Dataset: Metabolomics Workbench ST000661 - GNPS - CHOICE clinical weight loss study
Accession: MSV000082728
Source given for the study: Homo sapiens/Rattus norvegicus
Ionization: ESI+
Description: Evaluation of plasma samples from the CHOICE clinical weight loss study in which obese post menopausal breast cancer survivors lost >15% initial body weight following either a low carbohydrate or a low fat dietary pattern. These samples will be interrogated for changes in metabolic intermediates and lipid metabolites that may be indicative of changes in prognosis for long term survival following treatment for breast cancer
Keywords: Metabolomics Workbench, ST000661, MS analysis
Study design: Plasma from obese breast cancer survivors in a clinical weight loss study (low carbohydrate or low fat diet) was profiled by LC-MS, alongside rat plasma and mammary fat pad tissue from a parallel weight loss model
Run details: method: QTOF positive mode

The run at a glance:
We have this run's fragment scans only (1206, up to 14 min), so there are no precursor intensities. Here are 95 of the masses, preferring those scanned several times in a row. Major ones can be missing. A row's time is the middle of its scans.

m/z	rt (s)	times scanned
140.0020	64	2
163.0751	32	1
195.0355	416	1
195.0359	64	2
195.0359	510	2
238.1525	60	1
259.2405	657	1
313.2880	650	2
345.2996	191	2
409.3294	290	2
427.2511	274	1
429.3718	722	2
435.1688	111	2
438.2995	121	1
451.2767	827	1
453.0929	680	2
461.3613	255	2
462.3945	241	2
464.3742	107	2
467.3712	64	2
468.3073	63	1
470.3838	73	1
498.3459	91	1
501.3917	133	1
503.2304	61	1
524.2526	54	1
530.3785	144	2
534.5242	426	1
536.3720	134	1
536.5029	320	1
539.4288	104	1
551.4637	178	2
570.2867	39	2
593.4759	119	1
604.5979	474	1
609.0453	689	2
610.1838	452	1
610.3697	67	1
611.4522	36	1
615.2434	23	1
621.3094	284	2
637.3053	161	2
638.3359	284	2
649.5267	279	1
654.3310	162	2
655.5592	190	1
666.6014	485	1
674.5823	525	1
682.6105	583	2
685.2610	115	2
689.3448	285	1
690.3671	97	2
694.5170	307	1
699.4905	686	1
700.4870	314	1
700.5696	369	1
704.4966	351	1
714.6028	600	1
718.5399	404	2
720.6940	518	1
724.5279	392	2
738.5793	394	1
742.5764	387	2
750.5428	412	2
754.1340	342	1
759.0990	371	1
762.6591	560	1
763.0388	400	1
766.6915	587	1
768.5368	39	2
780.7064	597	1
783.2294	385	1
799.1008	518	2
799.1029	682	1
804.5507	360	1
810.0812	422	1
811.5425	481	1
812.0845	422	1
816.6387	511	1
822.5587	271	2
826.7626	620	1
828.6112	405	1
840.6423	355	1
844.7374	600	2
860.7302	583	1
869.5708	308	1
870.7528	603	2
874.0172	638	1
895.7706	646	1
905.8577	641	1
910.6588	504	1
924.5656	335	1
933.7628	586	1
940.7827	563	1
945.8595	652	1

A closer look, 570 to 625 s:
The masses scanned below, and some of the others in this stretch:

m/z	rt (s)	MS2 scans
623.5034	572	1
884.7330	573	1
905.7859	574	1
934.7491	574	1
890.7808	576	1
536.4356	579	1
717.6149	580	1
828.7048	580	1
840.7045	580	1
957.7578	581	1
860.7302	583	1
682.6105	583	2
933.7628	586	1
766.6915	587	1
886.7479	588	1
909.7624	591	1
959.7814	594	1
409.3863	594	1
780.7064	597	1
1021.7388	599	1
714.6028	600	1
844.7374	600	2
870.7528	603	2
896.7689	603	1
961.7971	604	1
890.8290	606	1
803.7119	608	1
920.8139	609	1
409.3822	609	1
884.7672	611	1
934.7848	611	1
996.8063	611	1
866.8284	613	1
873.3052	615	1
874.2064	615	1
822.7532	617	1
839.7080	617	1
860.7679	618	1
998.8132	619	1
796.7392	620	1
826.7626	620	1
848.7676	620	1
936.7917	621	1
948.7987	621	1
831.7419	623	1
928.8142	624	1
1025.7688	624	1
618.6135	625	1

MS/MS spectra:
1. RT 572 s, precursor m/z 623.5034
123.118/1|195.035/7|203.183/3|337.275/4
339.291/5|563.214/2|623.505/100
Ion formula probably C41H67O4+. This scan alone may not settle the call.

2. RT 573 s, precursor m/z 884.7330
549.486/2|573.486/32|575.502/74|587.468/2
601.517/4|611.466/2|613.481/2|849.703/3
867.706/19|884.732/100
Ion formula probably C55H98NO7+.
Peak formulas, by exact mass:
884.732 = precursor
867.706 = C55H95O7+
849.703 = C55H93O6+
601.517 = C39H69O4+
575.502 = C37H67O4+
573.486 = C37H65O4+

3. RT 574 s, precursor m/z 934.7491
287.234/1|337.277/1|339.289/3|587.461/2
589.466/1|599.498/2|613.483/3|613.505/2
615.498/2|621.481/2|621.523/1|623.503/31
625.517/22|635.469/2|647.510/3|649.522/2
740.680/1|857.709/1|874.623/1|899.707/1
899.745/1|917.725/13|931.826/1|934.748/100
C59H100NO7+; most likely C59H96O7 as [M+NH4]+. No structure assigned.
Peak formulas, by exact mass:
934.748 = precursor
917.725 = C59H97O7+
740.680 = C45H90NO6+
649.522 = C43H69O4+
635.469 = C41H63O5+
623.503 = C41H67O4+
621.523 = C42H69O3+
615.498 = C39H67O5+
613.505 = C36H69O7+
613.483 = C39H65O5+
339.289 = C21H39O3+

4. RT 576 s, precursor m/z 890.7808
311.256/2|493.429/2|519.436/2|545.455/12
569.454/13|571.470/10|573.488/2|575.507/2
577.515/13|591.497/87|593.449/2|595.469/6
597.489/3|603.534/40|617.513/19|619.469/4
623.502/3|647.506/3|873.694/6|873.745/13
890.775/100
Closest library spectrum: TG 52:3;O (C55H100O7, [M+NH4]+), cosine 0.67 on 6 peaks; too weak to name it.

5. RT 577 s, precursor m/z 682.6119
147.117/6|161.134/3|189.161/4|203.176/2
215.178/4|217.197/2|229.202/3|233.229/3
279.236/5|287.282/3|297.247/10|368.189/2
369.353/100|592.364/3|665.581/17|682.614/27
Probably CE 18:2;O, C45H76O3, as [M+NH4]+. This scan alone may not settle the call.
Peak formulas, by exact mass:
682.614 = precursor
369.353 = C27H45+
297.247 = C21H31N+•
147.117 = C11H15+

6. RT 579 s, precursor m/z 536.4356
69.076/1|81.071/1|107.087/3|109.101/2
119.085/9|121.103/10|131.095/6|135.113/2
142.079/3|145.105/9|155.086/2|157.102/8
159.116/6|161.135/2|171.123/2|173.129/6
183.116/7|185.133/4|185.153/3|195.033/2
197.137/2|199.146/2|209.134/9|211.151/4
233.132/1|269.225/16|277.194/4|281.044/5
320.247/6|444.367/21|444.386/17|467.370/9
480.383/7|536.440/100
By mass alone: 157.102 C12H13+, 155.086 C12H11+, 119.085 C9H11+, 109.101 C8H13+, 107.087 C8H11+.

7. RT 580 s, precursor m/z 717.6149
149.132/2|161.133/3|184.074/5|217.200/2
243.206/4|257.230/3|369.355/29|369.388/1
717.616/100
By mass alone: 161.133 C12H17+. Tentative formulas, best first: C44H81N2O5+ 0.08.

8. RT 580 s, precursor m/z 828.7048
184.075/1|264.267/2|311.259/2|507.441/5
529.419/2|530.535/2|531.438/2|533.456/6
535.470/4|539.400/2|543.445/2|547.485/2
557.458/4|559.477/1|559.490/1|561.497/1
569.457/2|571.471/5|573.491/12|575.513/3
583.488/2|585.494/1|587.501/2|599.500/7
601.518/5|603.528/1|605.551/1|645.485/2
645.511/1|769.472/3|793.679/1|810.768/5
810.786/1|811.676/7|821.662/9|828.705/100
Ion formula probably C52H94NO6+.

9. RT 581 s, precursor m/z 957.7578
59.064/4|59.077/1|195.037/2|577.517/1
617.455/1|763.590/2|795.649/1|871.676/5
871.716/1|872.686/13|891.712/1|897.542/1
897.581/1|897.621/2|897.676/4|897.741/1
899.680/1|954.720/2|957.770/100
Ion formula probably C61H101N2O6+. This ion alone may not settle the call.

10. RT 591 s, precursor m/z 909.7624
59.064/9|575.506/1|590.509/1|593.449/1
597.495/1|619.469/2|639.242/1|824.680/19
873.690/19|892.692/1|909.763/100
Ion formula probably C57H101N2O6+. This ion alone may not settle the call.

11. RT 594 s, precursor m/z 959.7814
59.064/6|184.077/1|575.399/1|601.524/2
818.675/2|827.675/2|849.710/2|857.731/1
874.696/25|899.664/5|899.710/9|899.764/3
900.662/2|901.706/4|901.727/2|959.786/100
Ion formula probably C61H103N2O6+. This ion alone may not settle the call.
Peak formulas, by exact mass:
959.786 = precursor
901.727 = C59H97O6+
901.706 = C57H93N2O6+
899.764 = C59H99N2O4+
874.696 = C56H92NO6+
827.675 = C59H87O2+

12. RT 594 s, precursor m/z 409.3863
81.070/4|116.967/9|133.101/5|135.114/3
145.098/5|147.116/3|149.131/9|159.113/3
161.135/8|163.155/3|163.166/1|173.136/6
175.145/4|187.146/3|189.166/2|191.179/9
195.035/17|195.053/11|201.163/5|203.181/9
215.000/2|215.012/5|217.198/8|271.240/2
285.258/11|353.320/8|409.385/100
By mass alone: 133.101 C10H13+, 81.070 C6H9+.

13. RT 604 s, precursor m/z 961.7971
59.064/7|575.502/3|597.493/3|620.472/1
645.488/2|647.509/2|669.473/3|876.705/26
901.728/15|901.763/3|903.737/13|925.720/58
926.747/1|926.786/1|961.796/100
Ion formula probably C61H105N2O6+. This ion alone may not settle the call.

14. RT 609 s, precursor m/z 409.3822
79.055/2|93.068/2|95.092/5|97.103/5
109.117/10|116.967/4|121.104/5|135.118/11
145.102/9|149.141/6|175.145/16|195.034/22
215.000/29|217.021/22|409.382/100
By mass alone: 149.141 C5H17N4O+, 145.102 C11H13+.

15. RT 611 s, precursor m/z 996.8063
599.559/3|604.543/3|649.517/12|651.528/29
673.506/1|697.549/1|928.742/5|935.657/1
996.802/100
Ion formula probably C65H106NO6+. This scan alone may not settle the call.

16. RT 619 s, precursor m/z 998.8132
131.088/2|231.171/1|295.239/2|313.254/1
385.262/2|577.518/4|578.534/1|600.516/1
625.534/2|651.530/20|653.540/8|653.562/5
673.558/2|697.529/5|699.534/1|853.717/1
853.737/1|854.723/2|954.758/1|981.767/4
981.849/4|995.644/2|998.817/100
Composition C65H108NO6+; not identified further.

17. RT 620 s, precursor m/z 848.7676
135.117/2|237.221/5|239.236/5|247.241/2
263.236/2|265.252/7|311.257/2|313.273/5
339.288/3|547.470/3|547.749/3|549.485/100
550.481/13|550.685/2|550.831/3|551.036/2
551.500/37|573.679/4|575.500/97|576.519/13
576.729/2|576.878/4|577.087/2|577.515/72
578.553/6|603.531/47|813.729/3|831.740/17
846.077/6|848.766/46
Lipid: TG 50:2 (C53H98O6, [M+NH4]+). Only the total of carbons and double bonds is known.
Peak formulas, by exact mass:
848.766 = precursor
578.553 = C37H72NO3+
576.519 = C33H70NO6+

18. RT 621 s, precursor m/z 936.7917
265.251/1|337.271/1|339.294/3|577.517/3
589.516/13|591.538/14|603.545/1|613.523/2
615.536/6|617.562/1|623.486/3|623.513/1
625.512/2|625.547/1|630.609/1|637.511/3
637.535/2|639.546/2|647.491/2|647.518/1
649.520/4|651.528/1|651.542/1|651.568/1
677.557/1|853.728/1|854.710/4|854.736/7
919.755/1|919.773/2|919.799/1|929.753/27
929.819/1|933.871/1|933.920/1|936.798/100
Ion formula probably C60H104NO6+. The selected precursor is its M+2 isotope peak.

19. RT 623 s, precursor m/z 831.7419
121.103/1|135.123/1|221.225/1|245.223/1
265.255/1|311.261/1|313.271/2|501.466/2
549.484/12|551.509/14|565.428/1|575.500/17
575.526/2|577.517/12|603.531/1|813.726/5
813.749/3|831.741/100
Elutes with scan 17, and the two masses fit one molecule, C53H98O6, as [M+NH4]+ there and [M+H]+ here. That would make the ion C53H99O6+.

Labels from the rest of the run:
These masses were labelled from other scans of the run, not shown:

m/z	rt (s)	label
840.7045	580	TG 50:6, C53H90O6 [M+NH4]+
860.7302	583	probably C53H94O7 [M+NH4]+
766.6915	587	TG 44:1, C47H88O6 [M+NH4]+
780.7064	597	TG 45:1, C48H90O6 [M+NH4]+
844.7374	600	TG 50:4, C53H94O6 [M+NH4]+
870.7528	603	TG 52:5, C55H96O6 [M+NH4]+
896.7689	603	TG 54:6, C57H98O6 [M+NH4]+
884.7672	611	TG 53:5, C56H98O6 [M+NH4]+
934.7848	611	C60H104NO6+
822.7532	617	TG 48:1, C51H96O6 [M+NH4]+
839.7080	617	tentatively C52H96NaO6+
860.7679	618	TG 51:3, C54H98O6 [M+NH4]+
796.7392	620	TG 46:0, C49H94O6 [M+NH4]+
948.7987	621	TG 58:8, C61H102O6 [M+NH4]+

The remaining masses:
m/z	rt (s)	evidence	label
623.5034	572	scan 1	tentatively C41H67O4+
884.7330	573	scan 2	tentatively C55H98NO7+
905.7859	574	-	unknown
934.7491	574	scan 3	probably C59H96O7 [M+NH4]+
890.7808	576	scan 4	unknown
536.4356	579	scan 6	unknown
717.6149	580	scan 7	unknown
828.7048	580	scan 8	tentatively C52H94NO6+
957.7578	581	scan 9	tentatively C61H101N2O6+
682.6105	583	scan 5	likely CE 18:2;O, C45H76O3 [M+NH4]+
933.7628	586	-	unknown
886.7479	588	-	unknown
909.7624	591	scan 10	tentatively C57H101N2O6+
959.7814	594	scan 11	tentatively C61H103N2O6+
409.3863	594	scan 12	unknown
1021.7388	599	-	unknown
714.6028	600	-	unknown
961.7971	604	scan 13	tentatively C61H105N2O6+
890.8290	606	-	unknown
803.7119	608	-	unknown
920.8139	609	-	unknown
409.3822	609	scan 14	unknown
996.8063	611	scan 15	tentatively C65H106NO6+
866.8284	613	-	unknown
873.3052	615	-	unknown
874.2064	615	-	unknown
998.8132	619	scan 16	probably C65H108NO6+
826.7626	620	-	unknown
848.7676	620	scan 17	TG 50:2, C53H98O6 [M+NH4]+
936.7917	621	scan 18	perhaps an isotope peak of C60H104NO6+
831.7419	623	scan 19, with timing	probably [M+H]+ of the molecule that gives 848.7676 (TG 50:2)
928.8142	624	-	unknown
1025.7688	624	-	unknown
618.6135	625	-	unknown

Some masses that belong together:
- At 620 s, 2 masses probably come from one molecule, TG 50:2 (C53H98O6): 848.7676 [M+NH4]+ and 831.7419 [M+H]+.